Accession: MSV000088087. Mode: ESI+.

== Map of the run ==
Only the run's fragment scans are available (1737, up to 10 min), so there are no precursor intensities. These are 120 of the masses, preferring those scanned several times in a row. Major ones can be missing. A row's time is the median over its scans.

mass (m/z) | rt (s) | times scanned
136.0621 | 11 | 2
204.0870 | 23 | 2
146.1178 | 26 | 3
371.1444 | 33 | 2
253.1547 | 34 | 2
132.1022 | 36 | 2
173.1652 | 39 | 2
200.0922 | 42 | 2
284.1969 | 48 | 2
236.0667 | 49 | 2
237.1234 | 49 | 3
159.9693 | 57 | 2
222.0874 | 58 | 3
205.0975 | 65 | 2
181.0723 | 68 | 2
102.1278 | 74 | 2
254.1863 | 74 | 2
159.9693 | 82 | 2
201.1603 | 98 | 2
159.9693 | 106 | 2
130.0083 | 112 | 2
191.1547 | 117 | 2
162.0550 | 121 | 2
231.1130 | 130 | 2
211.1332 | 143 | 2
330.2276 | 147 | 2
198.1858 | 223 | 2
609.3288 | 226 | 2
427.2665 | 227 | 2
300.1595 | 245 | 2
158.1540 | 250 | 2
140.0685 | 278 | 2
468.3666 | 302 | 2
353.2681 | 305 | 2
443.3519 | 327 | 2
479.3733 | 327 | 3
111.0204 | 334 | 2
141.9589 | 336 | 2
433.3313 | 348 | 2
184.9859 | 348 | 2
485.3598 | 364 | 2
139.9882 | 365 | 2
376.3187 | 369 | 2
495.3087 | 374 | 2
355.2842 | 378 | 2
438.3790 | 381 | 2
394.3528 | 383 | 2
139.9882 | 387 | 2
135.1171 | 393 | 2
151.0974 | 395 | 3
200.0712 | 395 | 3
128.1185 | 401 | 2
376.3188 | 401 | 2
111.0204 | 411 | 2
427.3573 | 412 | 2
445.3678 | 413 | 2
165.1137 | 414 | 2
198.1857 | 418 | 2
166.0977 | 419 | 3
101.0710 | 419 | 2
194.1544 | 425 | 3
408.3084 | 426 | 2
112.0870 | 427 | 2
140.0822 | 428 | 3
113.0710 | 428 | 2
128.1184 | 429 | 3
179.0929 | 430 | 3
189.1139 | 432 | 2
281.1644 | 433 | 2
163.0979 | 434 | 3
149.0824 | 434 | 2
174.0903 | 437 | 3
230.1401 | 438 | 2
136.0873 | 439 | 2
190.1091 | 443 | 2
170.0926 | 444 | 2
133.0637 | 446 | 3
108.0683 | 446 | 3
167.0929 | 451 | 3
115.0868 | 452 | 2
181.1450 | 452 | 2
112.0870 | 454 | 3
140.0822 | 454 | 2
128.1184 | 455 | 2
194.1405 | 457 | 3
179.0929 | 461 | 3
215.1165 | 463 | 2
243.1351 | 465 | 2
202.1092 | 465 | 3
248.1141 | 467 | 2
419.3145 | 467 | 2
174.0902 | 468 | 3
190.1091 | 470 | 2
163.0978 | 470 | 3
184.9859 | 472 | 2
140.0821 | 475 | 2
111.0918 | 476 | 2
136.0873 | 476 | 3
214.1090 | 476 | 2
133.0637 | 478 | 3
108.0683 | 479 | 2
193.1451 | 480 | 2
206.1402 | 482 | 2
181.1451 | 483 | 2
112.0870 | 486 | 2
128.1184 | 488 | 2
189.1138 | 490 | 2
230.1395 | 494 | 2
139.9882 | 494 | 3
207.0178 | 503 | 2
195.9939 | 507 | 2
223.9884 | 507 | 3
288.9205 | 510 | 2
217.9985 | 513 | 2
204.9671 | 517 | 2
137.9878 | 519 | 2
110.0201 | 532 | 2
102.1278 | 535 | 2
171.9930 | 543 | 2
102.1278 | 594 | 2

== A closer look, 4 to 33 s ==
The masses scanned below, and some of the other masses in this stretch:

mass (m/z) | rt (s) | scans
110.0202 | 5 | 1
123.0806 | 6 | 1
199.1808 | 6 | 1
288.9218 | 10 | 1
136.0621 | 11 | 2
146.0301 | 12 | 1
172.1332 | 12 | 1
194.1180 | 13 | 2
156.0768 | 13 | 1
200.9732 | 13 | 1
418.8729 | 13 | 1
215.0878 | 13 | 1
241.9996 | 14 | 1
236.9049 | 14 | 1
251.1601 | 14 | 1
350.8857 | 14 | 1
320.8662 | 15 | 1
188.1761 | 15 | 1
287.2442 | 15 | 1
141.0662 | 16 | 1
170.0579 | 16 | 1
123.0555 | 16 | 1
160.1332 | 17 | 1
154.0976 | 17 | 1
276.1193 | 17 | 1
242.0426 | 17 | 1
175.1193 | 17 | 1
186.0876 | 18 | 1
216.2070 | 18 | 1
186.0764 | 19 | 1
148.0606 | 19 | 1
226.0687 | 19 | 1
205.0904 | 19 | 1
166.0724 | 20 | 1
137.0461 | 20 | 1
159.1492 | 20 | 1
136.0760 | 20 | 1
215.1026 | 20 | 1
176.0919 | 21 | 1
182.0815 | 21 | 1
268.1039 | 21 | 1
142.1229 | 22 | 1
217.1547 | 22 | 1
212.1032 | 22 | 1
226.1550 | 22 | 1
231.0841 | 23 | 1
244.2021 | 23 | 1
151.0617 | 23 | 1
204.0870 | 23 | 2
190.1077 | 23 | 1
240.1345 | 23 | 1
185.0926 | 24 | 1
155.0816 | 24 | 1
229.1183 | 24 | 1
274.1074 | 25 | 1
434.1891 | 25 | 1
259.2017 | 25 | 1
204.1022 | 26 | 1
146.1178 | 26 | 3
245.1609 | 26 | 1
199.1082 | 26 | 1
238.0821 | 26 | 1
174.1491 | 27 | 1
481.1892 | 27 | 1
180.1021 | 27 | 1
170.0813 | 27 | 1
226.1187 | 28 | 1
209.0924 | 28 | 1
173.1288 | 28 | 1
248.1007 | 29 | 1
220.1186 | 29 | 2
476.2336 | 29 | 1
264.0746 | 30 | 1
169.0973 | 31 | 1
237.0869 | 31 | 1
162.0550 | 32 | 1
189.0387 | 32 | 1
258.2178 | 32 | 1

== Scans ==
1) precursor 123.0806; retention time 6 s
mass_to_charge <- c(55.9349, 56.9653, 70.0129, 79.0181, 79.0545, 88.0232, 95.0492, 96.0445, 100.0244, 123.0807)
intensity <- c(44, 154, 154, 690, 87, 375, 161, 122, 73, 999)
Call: Likely formula C8H10O ([M+H]+, ion C8H11O+).
Assigned peaks:
m/z 123.0807 C8H11O+ precursor
m/z 95.0492 C6H7O+ (C2H4 lost)
m/z 79.0545 C6H7+ (C2H4O lost)
m/z 79.0181 C5H3O+ (C3H8 lost)

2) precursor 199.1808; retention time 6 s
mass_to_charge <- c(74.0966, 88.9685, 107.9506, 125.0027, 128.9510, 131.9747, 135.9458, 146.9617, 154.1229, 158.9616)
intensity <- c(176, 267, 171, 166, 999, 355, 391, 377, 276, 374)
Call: Best ion formula, uncertain: C11H23N2O+. This spectrum alone may not be enough to confirm it. Much of the strong signal is not assigned to this ion.

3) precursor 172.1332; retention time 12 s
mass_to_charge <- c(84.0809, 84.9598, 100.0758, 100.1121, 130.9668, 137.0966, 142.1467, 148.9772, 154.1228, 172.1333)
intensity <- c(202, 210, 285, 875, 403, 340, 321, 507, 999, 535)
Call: Likely gabapentin, NCC1(CC(=O)O)CCCCC1 (C9H17NO2, [M+H]+).
Assigned peaks:
m/z 172.1333 C9H18NO2+ precursor
m/z 154.1228 C9H16NO+ (H2O lost)
m/z 137.0966 C9H13O+ (H2O + NH3 lost)
m/z 100.1121 C6H14N+ (C3H4O2 lost)
m/z 100.0758 C5H10NO+ (C4H8O lost)
m/z 84.0809 C5H10N+ (C4H8O2 lost)
Candidates for C9H17NO2 [M+H]+, with the chance of each:
gabapentin, NCC1(CC(=O)O)CCCCC1 0.80
something else 0.20

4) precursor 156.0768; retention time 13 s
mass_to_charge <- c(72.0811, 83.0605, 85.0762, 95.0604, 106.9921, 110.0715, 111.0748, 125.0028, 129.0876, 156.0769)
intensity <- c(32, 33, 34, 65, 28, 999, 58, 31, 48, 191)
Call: Likely histidine, NC(Cc1c[nH]cn1)C(=O)O (C6H9N3O2, [M+H]+). Likely class: Carboxylic acids and derivatives.
Assigned peaks:
m/z 156.0769 C6H10N3O2+ precursor
m/z 110.0715 C5H8N3+ histidine immonium
m/z 95.0604 C5H7N2+ (CH3NO2 lost)
Candidates for C6H9N3O2 [M+H]+, with the chance of each:
histidine, NC(Cc1c[nH]cn1)C(=O)O 0.89
something else 0.11

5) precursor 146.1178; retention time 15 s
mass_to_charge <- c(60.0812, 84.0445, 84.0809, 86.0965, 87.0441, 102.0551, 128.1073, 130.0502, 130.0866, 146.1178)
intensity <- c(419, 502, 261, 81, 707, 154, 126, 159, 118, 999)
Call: Ion formula C7H16NO2+; adduct and structure open.
Assigned peaks:
m/z 146.1178 C7H16NO2+ precursor
m/z 130.0866 C6H12NO2+ (CH4 lost)
m/z 128.1073 C7H14NO+ (H2O lost)
m/z 102.0551 C4H8NO2+ (C3H8 lost)
m/z 87.0441 C4H7O2+ (C3H9N lost)
m/z 86.0965 C5H12N+ (C2H4O2 lost)
m/z 84.0809 C5H10N+ (C2H6O2 lost)
m/z 84.0445 C4H6NO+
m/z 60.0812 C3H10N+ (C4H6O2 lost)

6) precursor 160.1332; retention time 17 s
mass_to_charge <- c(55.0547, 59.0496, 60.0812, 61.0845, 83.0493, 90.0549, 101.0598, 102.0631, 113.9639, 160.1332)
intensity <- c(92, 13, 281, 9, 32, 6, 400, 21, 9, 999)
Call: Ion formula C8H18NO2+; adduct and structure open.
Assigned peaks:
m/z 160.1332 C8H18NO2+ precursor
m/z 101.0598 C5H9O2+ (C3H9N lost)
m/z 83.0493 C5H7O+
m/z 60.0812 C3H10N+
m/z 55.0547 C4H7+

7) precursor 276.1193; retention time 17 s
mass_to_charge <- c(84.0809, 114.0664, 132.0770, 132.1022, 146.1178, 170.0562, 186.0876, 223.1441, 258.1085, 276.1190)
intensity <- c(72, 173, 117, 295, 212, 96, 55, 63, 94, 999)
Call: Ion formula C10H18N3O6+; adduct and structure open. This scan alone may not settle the call.
Assigned peaks:
m/z 276.1190 C10H18N3O6+ precursor
m/z 258.1085 C10H16N3O5+ (H2O lost)
m/z 186.0876 C7H12N3O3+ (C3H6O3 lost)
m/z 170.0562 C6H8N3O3+
m/z 146.1178 C7H16NO2+
m/z 132.1022 C6H14NO2+
m/z 132.0770 C4H10N3O2+
m/z 114.0664 C4H8N3O+
m/z 84.0809 C5H10N+

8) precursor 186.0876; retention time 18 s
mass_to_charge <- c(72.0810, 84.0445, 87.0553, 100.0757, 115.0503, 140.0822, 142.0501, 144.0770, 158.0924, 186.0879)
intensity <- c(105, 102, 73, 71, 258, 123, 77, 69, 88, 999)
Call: Best ion formula, uncertain: C7H12N3O3+.
Assigned peaks:
m/z 186.0879 C7H12N3O3+ precursor
m/z 158.0924 C6H12N3O2+ (CO lost)
m/z 144.0770 C5H10N3O2+ (C2H2O lost)
m/z 142.0501 C6H8NO3+ (CH4N2 lost)
m/z 140.0822 C6H10N3O+ (CH2O2 lost)
m/z 115.0503 C4H7N2O2+ (C3H5NO lost)
m/z 100.0757 C5H10NO+ (C2H2N2O2 lost)
m/z 87.0553 C3H7N2O+ (C4H5NO2 lost)
m/z 84.0445 C4H6NO+
m/z 72.0810 C4H10N+

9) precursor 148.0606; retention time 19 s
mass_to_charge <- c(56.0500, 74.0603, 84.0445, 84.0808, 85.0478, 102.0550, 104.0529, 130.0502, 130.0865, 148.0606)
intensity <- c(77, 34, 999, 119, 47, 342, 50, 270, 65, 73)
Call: [M+H]+, C5H9NO4, NC(CCC(=O)O)C(=O)O, glutamic acid [level 2]. (Organic acids and derivatives > Carboxylic acids and derivatives).
Assigned peaks:
m/z 148.0606 C5H10NO4+ precursor
m/z 130.0502 C5H8NO3+ (H2O lost)
m/z 102.0550 C4H8NO2+ (CH2O2 lost)
m/z 84.0445 C4H6NO+ (CH2O2 + H2O lost)
m/z 56.0500 C3H6N+ (C2H4O4 lost)

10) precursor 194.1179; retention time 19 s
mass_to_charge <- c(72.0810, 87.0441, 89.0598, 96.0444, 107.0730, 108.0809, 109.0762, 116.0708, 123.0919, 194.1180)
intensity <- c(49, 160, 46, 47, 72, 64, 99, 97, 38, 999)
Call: Ion formula C11H16NO2+; adduct and structure open.
Assigned peaks:
m/z 194.1180 C11H16NO2+ precursor
m/z 116.0708 C5H10NO2+ (C6H6 lost)
m/z 108.0809 C7H10N+ (C4H6O2 lost)
m/z 107.0730 C7H9N+•
m/z 96.0444 C5H6NO+ (C6H10O lost)
m/z 87.0441 C4H7O2+
m/z 72.0810 C4H10N+

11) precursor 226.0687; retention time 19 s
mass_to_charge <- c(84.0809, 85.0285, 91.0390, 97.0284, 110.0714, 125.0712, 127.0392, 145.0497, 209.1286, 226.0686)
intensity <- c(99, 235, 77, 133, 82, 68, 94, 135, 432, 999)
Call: Ion formula C8H13NNaO5+; adduct and structure open. This ion alone may not settle the call.
Assigned peaks:
m/z 226.0686 C8H13NNaO5+ precursor
m/z 145.0497 C6H9O4+ (C2H4NNaO lost)
m/z 127.0392 C6H7O3+ (C2H6NNaO2 lost)
m/z 97.0284 C5H5O2+
m/z 91.0390 C3H7O3+
m/z 85.0285 C4H5O2+
m/z 84.0809 C5H10N+

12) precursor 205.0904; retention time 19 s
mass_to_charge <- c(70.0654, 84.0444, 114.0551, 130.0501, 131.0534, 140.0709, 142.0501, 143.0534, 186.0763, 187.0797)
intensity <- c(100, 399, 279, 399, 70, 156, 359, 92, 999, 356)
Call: Likely formula C8H13NO5 ([M+H]+, ion C8H14NO5+). What was isolated is the M+1 isotope of that ion.

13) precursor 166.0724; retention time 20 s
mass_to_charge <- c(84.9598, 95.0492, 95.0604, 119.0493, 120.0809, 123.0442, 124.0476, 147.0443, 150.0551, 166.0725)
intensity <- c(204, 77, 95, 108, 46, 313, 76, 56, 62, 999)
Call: Best ion formula, uncertain: C6H8N5O+.

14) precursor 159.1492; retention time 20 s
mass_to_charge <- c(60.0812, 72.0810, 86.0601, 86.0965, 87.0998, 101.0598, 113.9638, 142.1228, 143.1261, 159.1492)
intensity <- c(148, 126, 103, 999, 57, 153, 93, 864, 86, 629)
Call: Level 2: C3:0 Cadaverine | C8H18N2O | [M+H]+ | CCC(=O)NCCCCCN Ambiguous: putrescine-C4:0 (CCCC(=O)NCCCCN) fits too.
Assigned peaks:
m/z 159.1492 C8H19N2O+ precursor
m/z 142.1228 C8H16NO+ (NH3 lost)
m/z 86.0965 C5H12N+ (C3H7NO lost)
m/z 86.0601 C4H8NO+ (C4H11N lost)
m/z 72.0810 C4H10N+ (C4H9NO lost)
m/z 60.0812 C3H10N+ (C5H9NO lost)

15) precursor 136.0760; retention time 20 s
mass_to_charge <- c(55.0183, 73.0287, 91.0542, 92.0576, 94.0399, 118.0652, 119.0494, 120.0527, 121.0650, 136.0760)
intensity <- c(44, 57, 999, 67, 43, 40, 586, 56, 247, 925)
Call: Ion formula C8H10NO+; adduct and structure open. May be an in-source fragment.
Assigned peaks:
m/z 136.0760 C8H10NO+ precursor
m/z 119.0494 C8H7O+ (NH3 lost)
m/z 91.0542 C7H7+ (CH3NO lost)
m/z 55.0183 C3H3O+ (C5H7N lost)

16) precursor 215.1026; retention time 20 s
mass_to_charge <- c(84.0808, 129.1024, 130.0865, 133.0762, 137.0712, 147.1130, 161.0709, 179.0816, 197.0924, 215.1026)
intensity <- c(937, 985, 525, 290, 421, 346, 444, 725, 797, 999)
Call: Likely formula C9H14N2O4 ([M+H]+, ion C9H15N2O4+).
Assigned peaks:
m/z 215.1026 C9H15N2O4+ precursor
m/z 197.0924 C9H13N2O3+ (H2O lost)
m/z 179.0816 C9H11N2O2+ (2 H2O lost)
m/z 161.0709 C9H9N2O+ (3 H2O lost)
m/z 137.0712 C7H9N2O+ (C2H6O3 lost)
m/z 133.0762 C8H9N2+
m/z 130.0865 C6H12NO2+ (C3H3NO2 lost)
m/z 129.1024 C6H13N2O+ (C3H2O3 lost)
m/z 84.0808 C5H10N+
Candidates for C9H14N2O4 [M+H]+, with the chance of each:
1-(5-methylpyrazin-2-yl)butane-1,2,3,4-tetrol, Cc1cnc(C(O)C(O)C(O)CO)cn1 0.06
1-(6-methylpyrazin-2-yl)butane-1,2,3,4-tetrol, Cc1cncc(C(O)C(O)C(O)CO)n1 0.04
something else 0.90

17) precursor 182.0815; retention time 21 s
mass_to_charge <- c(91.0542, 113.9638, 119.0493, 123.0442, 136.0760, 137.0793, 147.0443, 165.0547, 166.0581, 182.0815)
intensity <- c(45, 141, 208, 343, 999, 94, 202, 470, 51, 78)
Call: [M+H]+, C9H11NO3, NC(Cc1ccc(O)cc1)C(=O)O, Tyrosine [level 2].
Assigned peaks:
m/z 182.0815 C9H12NO3+ precursor
m/z 165.0547 C9H9O3+ (NH3 lost)
m/z 147.0443 C9H7O2+ (H2O + NH3 lost)
m/z 136.0760 C8H10NO+ (CH2O2 lost)
m/z 123.0442 C7H7O2+ (C2H5NO lost)
m/z 119.0493 C8H7O+ (CH5NO2 lost)
m/z 91.0542 C7H7+ (C2H5NO3 lost)

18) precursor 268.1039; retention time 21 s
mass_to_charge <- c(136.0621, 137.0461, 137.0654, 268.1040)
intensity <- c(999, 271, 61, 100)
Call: Adenosine, Nc1ncnc2c1ncn2C1OC(CO)C(O)C1O; C10H13N5O4, [M+H]+. No standard was run. Likely class: Purine nucleosides.
Assigned peaks:
m/z 268.1040 C10H14N5O4+ precursor
m/z 137.0461 C5H5N4O+
m/z 136.0621 C5H6N5+ protonated adenine
Candidates for C10H13N5O4 [M+H]+, with the chance of each:
Adenosine, Nc1ncnc2c1ncn2C1OC(CO)C(O)C1O 0.92
something else 0.08

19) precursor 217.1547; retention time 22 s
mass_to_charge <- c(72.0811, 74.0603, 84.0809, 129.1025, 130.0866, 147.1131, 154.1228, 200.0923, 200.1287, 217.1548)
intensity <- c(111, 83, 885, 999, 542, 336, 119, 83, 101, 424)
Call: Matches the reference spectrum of Lys-C4:0. Formula C10H20N2O3, ion [M+H]+, structure CCCC(=O)NC(CCCCN)C(=O)O. The isomer C4:0 N-Acyl Lysine (CCCC(=O)NCCCCC(N)C(=O)O) fits about as well.
Assigned peaks:
m/z 217.1548 C10H21N2O3+ precursor
m/z 200.1287 C10H18NO3+ (NH3 lost)
m/z 154.1228 C9H16NO+ (CH5NO2 lost)
m/z 147.1131 C6H15N2O2+ (C4H6O lost)
m/z 130.0866 C6H12NO2+ (C4H9NO lost)
m/z 129.1025 C6H13N2O+ (C4H8O2 lost)
m/z 84.0809 C5H10N+
m/z 74.0603 C3H8NO+
m/z 72.0811 C4H10N+

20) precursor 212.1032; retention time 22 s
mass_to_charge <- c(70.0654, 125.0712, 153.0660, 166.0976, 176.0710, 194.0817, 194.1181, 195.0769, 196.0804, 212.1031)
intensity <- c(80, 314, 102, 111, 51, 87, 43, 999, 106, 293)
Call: Likely formula C9H13N3O3 ([M+H]+, ion C9H14N3O3+).
Assigned peaks:
m/z 212.1031 C9H14N3O3+ precursor
m/z 195.0769 C9H11N2O3+ (NH3 lost)
m/z 166.0976 C8H12N3O+ (CH2O2 lost)
m/z 153.0660 C7H9N2O2+ (C2H5NO lost)
m/z 125.0712 C6H9N2O+ (C3H5NO2 lost)
m/z 70.0654 C4H8N+

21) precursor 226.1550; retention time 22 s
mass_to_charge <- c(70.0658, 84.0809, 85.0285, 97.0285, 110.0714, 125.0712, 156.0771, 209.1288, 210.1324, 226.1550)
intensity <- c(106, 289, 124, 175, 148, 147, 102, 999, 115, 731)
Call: Ion formula C11H20N3O2+; adduct and structure open. Likely class: Carboxylic acids and derivatives.
Assigned peaks:
m/z 226.1550 C11H20N3O2+ precursor
m/z 209.1288 C11H17N2O2+ (NH3 lost)
m/z 156.0771 C6H10N3O2+ (C5H10 lost)
m/z 125.0712 C6H9N2O+
m/z 110.0714 C5H8N3+
m/z 97.0285 C5H5O2+
m/z 85.0285 C4H5O2+
m/z 84.0809 C5H10N+
m/z 70.0658 C4H8N+

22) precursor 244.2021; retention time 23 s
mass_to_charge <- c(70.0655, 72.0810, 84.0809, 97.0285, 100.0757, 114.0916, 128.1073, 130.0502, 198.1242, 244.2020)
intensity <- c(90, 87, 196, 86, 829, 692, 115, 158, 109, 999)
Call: Ion formula C12H26N3O2+; adduct and structure open.
Assigned peaks:
m/z 244.2020 C12H26N3O2+ precursor
m/z 128.1073 C7H14NO+
m/z 114.0916 C6H12NO+
m/z 100.0757 C5H10NO+
m/z 97.0285 C5H5O2+
m/z 84.0809 C5H10N+
m/z 72.0810 C4H10N+
m/z 70.0655 C4H8N+

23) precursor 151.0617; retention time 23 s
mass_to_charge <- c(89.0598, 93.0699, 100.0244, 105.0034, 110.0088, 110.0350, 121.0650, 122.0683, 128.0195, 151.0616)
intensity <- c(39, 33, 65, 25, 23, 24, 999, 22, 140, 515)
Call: Best ion formula, uncertain: C5H12NO2S+. What was isolated is the M+1 isotope of that ion.

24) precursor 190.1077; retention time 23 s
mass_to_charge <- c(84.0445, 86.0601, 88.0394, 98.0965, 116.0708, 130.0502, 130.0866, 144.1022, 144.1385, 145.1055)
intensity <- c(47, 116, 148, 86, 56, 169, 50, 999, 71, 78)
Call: Ion formula C8H16NO4+; adduct and structure open. Likely class: Carboxylic acids and derivatives.
Assigned peaks:
m/z 144.1022 C7H14NO2+ (CH2O2 lost)
m/z 130.0866 C6H12NO2+ (C2H4O2 lost)
m/z 130.0502 C5H8NO3+ (C3H8O lost)
m/z 116.0708 C5H10NO2+ (C3H6O2 lost)
m/z 98.0965 C6H12N+ (C2H4O4 lost)
m/z 88.0394 C3H6NO2+
m/z 86.0601 C4H8NO+
m/z 84.0445 C4H6NO+

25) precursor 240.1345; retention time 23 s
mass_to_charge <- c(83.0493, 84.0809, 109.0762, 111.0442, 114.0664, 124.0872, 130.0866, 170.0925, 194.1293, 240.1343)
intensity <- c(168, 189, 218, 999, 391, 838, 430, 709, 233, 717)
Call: Likely formula C11H17N3O3 ([M+H]+, ion C11H18N3O3+). Likely class: Carboxylic acids and derivatives.
Assigned peaks:
m/z 240.1343 C11H18N3O3+ precursor
m/z 194.1293 C10H16N3O+ (CH2O2 lost)
m/z 170.0925 C7H12N3O2+ (C4H6O lost)
m/z 130.0866 C6H12NO2+
m/z 124.0872 C6H10N3+
m/z 114.0664 C4H8N3O+
m/z 111.0442 C6H7O2+
m/z 109.0762 C6H9N2+
m/z 84.0809 C5H10N+
m/z 83.0493 C5H7O+
Candidates for C11H17N3O3 [M+H]+, with the chance of each:
CCCC(=O)NC(Cc1cncn1C)C(=O)O (in silico) 0.07
CCCC(=O)NC(Cc1cn(C)cn1)C(=O)O (in silico) 0.04
CCCC(=O)NC(C(=O)O)C(C)c1cnc[nH]1 (in silico) 0.03
something else 0.86

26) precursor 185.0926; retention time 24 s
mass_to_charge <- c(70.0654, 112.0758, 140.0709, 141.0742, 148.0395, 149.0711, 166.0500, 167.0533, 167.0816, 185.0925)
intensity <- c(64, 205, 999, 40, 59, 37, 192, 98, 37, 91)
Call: Ion formula C8H13N2O3+; adduct and structure open.
Assigned peaks:
m/z 185.0925 C8H13N2O3+ precursor
m/z 140.0709 C7H10NO2+ (CH3NO lost)
m/z 112.0758 C6H10NO+ (C2H3NO2 lost)
m/z 70.0654 C4H8N+

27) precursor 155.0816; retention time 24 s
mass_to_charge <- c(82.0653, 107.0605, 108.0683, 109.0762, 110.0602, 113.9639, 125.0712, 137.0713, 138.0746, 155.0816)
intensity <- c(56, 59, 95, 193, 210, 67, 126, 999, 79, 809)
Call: Likely formula C7H10N2O2 ([M+H]+, ion C7H11N2O2+).
Assigned peaks:
m/z 155.0816 C7H11N2O2+ precursor
m/z 137.0713 C7H9N2O+ (H2O lost)
m/z 125.0712 C6H9N2O+ (CH2O lost)
m/z 110.0602 C6H8NO+ (CH3NO lost)
m/z 109.0762 C6H9N2+ (CH2O2 lost)
m/z 107.0605 C6H7N2+ (CH4O2 lost)
m/z 82.0653 C5H8N+ (C2H3NO2 lost)

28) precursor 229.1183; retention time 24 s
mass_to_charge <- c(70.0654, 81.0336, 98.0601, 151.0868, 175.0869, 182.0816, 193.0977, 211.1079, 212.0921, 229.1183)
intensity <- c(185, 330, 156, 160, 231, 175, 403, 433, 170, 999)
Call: Ion formula C10H17N2O4+; adduct and structure open.
Assigned peaks:
m/z 229.1183 C10H17N2O4+ precursor
m/z 212.0921 C10H14NO4+ (NH3 lost)
m/z 211.1079 C10H15N2O3+ (H2O lost)
m/z 193.0977 C10H13N2O2+ (2 H2O lost)
m/z 182.0816 C9H12NO3+ (CH5NO lost)
m/z 175.0869 C10H11N2O+ (3 H2O lost)
m/z 151.0868 C8H11N2O+ (C2H6O3 lost)
m/z 98.0601 C5H8NO+
m/z 81.0336 C5H5O+
m/z 70.0654 C4H8N+

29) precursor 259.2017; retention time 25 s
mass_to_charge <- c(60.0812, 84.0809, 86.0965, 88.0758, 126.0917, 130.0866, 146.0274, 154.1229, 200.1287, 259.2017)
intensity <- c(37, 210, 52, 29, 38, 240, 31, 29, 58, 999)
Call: Ion formula C13H27N2O3+; adduct and structure open. Likely class: Carboxylic acids and derivatives.
Assigned peaks:
m/z 259.2017 C13H27N2O3+ precursor
m/z 200.1287 C10H18NO3+ (C3H9N lost)
m/z 154.1229 C9H16NO+
m/z 130.0866 C6H12NO2+
m/z 126.0917 C7H12NO+
m/z 88.0758 C4H10NO+
m/z 86.0965 C5H12N+
m/z 84.0809 C5H10N+
m/z 60.0812 C3H10N+

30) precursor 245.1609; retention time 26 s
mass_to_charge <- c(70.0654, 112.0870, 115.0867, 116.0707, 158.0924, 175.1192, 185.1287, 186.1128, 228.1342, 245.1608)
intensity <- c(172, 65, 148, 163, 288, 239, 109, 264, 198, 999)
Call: C4:0 N-Acyl Arginine, C10H20N4O3, [M+H]+, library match (level 2). SMILES CCCC(=O)NC(CCCN=C(N)N)C(=O)O.
Assigned peaks:
m/z 245.1608 C10H21N4O3+ precursor
m/z 228.1342 C10H18N3O3+ (NH3 lost)
m/z 186.1128 C9H16NO3+ (CH5N3 lost)
m/z 185.1287 C9H17N2O2+ (CH4N2O lost)
m/z 175.1192 C6H15N4O2+ (C4H6O lost)
m/z 158.0924 C6H12N3O2+ (C4H9NO lost)
m/z 116.0707 C5H10NO2+
m/z 115.0867 C5H11N2O+
m/z 112.0870 C5H10N3+
m/z 70.0654 C4H8N+

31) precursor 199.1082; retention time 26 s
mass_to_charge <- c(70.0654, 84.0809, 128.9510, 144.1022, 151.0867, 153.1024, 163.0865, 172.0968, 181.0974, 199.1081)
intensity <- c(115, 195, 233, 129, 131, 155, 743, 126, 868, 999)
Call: Likely formula C9H14N2O3 ([M+H]+, ion C9H15N2O3+).
Assigned peaks:
m/z 199.1081 C9H15N2O3+ precursor
m/z 181.0974 C9H13N2O2+ (H2O lost)
m/z 172.0968 C8H14NO3+ (HCN lost)
m/z 163.0865 C9H11N2O+ (2 H2O lost)
m/z 153.1024 C8H13N2O+ (CH2O2 lost)
m/z 151.0867 C8H11N2O+ (CH4O2 lost)
m/z 144.1022 C7H14NO2+ (C2HNO lost)
m/z 84.0809 C5H10N+
m/z 70.0654 C4H8N+
Candidates for C9H14N2O3 [M+H]+, with the chance of each:
2-Methyl-3-(2',3',4'-trihydroxybutyl)pyrazine, Cc1nccnc1CC(O)C(O)CO 0.08
4-(6-methylpyrazin-2-yl)butane-1,2,3-triol, Cc1cncc(CC(O)C(O)CO)n1 0.04
something else 0.88

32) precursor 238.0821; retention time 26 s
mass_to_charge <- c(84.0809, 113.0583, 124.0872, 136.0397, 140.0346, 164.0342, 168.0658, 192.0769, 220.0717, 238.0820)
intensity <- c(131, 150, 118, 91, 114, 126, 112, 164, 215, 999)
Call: Best ion formula, uncertain: C10H12N3O4+.
Assigned peaks:
m/z 238.0820 C10H12N3O4+ precursor
m/z 220.0717 C10H10N3O3+ (H2O lost)
m/z 192.0769 C9H10N3O2+ (CH2O2 lost)
m/z 168.0658 C8H10NO3+ (C2H2N2O lost)
m/z 164.0342 C8H6NO3+ (C2H6N2O lost)
m/z 140.0346 C6H6NO3+ (C4H6N2O lost)
m/z 136.0397 C7H6NO2+
m/z 124.0872 C6H10N3+

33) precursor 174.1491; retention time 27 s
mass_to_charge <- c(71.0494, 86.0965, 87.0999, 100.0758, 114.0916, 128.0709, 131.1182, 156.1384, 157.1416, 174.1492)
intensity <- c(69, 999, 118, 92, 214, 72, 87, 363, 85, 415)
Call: Ion formula C9H20NO2+; adduct and structure open.
Assigned peaks:
m/z 174.1492 C9H20NO2+ precursor
m/z 156.1384 C9H18NO+ (H2O lost)
m/z 114.0916 C6H12NO+ (C3H8O lost)
m/z 100.0758 C5H10NO+ (C4H10O lost)
m/z 86.0965 C5H12N+ (C4H8O2 lost)
m/z 71.0494 C4H7O+

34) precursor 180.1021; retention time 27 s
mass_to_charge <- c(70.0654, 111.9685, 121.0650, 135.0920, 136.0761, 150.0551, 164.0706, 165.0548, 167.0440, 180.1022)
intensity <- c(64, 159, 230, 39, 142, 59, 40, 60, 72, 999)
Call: Ion formula C10H14NO2+; adduct and structure open.
Assigned peaks:
m/z 180.1022 C10H14NO2+ precursor
m/z 164.0706 C9H10NO2+ (CH4 lost)
m/z 150.0551 C8H8NO2+ (C2H6 lost)
m/z 136.0761 C8H10NO+ (C2H4O lost)
m/z 121.0650 C8H9O+ (C2H5NO lost)
m/z 70.0654 C4H8N+

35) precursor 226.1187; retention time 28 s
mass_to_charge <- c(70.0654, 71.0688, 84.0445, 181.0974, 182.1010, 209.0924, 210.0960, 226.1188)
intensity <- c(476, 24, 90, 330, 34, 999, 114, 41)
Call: Ion formula C10H16N3O3+; adduct and structure open. Likely class: Carboxylic acids and derivatives.
Assigned peaks:
m/z 226.1188 C10H16N3O3+ precursor
m/z 209.0924 C10H13N2O3+ (NH3 lost)
m/z 181.0974 C9H13N2O2+ (CH3NO lost)
m/z 84.0445 C4H6NO+
m/z 70.0654 C4H8N+

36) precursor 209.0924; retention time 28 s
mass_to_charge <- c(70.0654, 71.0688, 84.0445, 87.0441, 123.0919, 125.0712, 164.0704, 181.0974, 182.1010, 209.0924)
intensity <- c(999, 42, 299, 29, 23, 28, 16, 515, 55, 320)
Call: Ion formula C10H13N2O3+; adduct and structure open. Likely class: Carboxylic acids and derivatives.
Assigned peaks:
m/z 209.0924 C10H13N2O3+ precursor
m/z 181.0974 C9H13N2O2+ (CO lost)
m/z 84.0445 C4H6NO+
m/z 70.0654 C4H8N+

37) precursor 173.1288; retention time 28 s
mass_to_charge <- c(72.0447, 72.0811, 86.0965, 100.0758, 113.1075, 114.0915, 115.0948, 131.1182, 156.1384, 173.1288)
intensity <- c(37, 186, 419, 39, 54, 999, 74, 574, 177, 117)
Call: Level 2: N-(4-acetamidobutyl)acetamide | C8H16N2O2 | [M+H]+ | CC(=O)NCCCCNC(C)=O. Belongs to Carboxylic acids and derivatives.
Assigned peaks:
m/z 173.1288 C8H17N2O2+ precursor
m/z 131.1182 C6H15N2O+ (C2H2O lost)
m/z 114.0915 C6H12NO+ (C2H5NO lost)
m/z 113.1075 C6H13N2+ (C2H4O2 lost)
m/z 100.0758 C5H10NO+ (C3H7NO lost)
m/z 86.0965 C5H12N+ (C3H5NO2 lost)
m/z 72.0811 C4H10N+
m/z 72.0447 C3H6NO+

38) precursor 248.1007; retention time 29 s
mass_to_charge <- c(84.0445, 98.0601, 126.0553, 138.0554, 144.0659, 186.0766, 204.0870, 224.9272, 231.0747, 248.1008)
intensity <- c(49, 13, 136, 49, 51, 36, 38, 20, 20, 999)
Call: Likely formula C10H15N3O3 ([M+Na]+, ion C10H15N3NaO3+). Likely class: Carboxylic acids and derivatives. This ion alone may not settle the call.
Assigned peaks:
m/z 248.1008 C10H15N3NaO3+ precursor
m/z 231.0747 C10H12N2NaO3+ (NH3 lost)
m/z 204.0870 C9H13N2NaO2+•
m/z 186.0766 C9H11N2NaO+•
m/z 144.0659 C6H10NO3+
m/z 138.0554 C7H8NO2+
m/z 126.0553 C6H8NO2+
m/z 98.0601 C5H8NO+
m/z 84.0445 C4H6NO+

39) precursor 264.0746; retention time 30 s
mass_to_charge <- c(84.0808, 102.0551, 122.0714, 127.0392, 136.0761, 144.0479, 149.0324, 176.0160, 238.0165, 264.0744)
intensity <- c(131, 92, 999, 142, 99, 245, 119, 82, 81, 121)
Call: Comes out with scan 38, and the two masses fit one molecule, C10H15N3O3, as [M+Na]+ there and [M+K]+ here. So this ion is probably C10H15KN3O3+.
Assigned peaks:
m/z 264.0744 C10H15KN3O3+ precursor
m/z 136.0761 C8H10NO+
m/z 127.0392 C6H7O3+
m/z 122.0714 C6H8N3+
m/z 102.0551 C4H8NO2+
m/z 84.0808 C5H10N+

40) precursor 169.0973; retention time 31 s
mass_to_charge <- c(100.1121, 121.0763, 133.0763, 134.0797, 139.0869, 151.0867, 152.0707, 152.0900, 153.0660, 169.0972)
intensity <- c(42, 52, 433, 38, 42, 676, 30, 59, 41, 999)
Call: Likely formula C8H12N2O2 ([M+H]+, ion C8H13N2O2+).
Assigned peaks:
m/z 169.0972 C8H13N2O2+ precursor
m/z 153.0660 C7H9N2O2+ (CH4 lost)
m/z 152.0707 C8H10NO2+ (NH3 lost)
m/z 151.0867 C8H11N2O+ (H2O lost)
m/z 139.0869 C7H11N2O+ (CH2O lost)
m/z 133.0763 C8H9N2+ (2 H2O lost)
m/z 121.0763 C7H9N2+ (CH4O2 lost)
Candidates for C8H12N2O2 [M+H]+, with the chance of each:
2-[5-(2-hydroxyethyl)pyrazin-2-yl]ethanol, OCCc1cnc(CCO)cn1 0.30
2-[3-(2-hydroxyethyl)pyrazin-2-yl]ethanol, OCCc1nccnc1CCO 0.11
something else 0.59

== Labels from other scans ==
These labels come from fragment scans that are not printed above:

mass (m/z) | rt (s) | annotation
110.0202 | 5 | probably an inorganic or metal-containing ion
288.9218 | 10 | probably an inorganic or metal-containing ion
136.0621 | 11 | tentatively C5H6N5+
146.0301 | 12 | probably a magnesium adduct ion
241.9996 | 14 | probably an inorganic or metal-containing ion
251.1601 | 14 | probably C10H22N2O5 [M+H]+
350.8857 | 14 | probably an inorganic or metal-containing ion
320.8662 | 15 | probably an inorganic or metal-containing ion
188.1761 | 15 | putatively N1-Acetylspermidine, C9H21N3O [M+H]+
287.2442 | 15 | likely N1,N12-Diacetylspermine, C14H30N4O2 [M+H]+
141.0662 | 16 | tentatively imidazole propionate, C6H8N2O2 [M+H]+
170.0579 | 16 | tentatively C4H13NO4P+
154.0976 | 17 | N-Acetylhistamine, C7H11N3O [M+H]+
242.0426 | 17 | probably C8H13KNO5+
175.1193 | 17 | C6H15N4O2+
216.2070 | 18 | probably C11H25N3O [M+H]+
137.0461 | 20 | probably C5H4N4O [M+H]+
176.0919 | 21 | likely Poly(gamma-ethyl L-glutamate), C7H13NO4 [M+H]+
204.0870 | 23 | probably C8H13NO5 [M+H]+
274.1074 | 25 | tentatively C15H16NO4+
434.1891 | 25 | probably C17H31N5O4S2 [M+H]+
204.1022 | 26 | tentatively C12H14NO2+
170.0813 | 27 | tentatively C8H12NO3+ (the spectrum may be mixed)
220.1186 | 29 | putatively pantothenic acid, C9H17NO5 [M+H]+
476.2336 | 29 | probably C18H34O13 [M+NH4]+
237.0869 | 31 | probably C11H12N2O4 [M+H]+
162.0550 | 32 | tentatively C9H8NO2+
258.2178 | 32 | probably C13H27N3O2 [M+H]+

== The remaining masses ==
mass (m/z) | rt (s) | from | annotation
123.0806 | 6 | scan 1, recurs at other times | probably C8H10O [M+H]+ (perhaps background, or a peak's tail)
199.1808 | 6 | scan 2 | tentatively C11H23N2O+ (the spectrum may be mixed)
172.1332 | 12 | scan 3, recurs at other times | likely gabapentin, C9H17NO2 [M+H]+ (perhaps background, or a peak's tail)
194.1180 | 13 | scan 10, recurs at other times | C11H16NO2+ (perhaps background, or a peak's tail)
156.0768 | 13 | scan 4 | likely histidine, C6H9N3O2 [M+H]+
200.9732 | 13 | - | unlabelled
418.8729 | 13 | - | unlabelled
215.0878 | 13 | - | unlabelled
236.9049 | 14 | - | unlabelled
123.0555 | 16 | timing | probably [M+H-H2O]+ of the molecule that gives 141.0662 (tentatively imidazole propionate)
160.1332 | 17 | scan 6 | C8H18NO2+
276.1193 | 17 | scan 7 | probably C10H18N3O6+
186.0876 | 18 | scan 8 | tentatively C7H12N3O3+
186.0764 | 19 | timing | probably [M+H-H2O]+ of the molecule that gives 204.0870 (C8H13NO5)
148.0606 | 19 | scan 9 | putatively glutamic acid, C5H9NO4 [M+H]+
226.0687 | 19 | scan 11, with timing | probably [M+Na]+ of the molecule that gives 204.0870 (C8H13NO5)
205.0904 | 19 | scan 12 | perhaps an isotope peak of C8H14NO5+
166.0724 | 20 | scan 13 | tentatively C6H8N5O+
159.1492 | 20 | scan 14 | putatively C3:0 Cadaverine or an isomer, C8H18N2O [M+H]+
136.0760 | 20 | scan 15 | C8H10NO+
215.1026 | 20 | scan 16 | probably C9H14N2O4 [M+H]+
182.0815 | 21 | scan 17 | putatively Tyrosine, C9H11NO3 [M+H]+
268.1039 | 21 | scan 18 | Adenosine, C10H13N5O4 [M+H]+
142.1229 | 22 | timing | probably [M+H-NH3]+ of the molecule that gives 159.1492 (putatively C3:0 Cadaverine or an isomer)
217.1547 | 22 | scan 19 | putatively Lys-C4:0 or an isomer, C10H20N2O3 [M+H]+
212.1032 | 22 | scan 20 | probably C9H13N3O3 [M+H]+
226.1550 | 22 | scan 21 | C11H20N3O2+
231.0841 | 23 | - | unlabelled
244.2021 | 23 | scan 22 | C12H26N3O2+
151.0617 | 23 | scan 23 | perhaps an isotope peak of C5H12NO2S+
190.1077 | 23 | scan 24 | C8H16NO4+
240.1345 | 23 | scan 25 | probably C11H17N3O3 [M+H]+
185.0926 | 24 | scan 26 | C8H13N2O3+
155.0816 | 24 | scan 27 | probably C7H10N2O2 [M+H]+
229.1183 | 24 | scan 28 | C10H17N2O4+
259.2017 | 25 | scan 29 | C13H27N2O3+
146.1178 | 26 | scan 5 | C7H16NO2+
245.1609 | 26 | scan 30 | putatively C4:0 N-Acyl Arginine, C10H20N4O3 [M+H]+
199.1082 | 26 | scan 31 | probably C9H14N2O3 [M+H]+
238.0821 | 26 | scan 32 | tentatively C10H12N3O4+
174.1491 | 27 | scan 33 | C9H20NO2+
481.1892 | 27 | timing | probably [M+Na]+ of the molecule that gives 476.2336 (C18H34O13)
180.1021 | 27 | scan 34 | C10H14NO2+
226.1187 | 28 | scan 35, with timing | probably [M+H]+ of the molecule that gives 248.1007 (C10H15N3O3)
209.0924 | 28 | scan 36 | C10H13N2O3+
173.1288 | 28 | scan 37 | putatively N-(4-acetamidobutyl)acetamide, C8H16N2O2 [M+H]+
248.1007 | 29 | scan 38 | probably C10H15N3O3 [M+Na]+
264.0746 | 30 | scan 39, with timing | probably [M+K]+ of the molecule that gives 248.1007 (C10H15N3O3)
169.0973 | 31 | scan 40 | probably C8H12N2O2 [M+H]+
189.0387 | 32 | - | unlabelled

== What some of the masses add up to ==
- At 16 s, 2 masses probably come from one molecule, tentatively imidazole propionate (C6H8N2O2): 141.0662 [M+H]+ and 123.0555 [M+H-H2O]+.
- At 20 s, 2 masses probably come from one molecule, putatively C3:0 Cadaverine or an isomer (C8H18N2O): 159.1492 [M+H]+ and 142.1229 [M+H-NH3]+.
- At 23 s, 3 masses probably come from one molecule, C8H13NO5: 204.0870 [M+H]+, 226.0687 [M+Na]+ and 186.0764 [M+H-H2O]+.
- At 29 s, 3 masses probably come from one molecule, C10H15N3O3: 248.1007 [M+Na]+, 226.1187 [M+H]+ and 264.0746 [M+K]+.
- At 29 s, 2 masses probably come from one molecule, C18H34O13: 476.2336 [M+NH4]+ and 481.1892 [M+Na]+.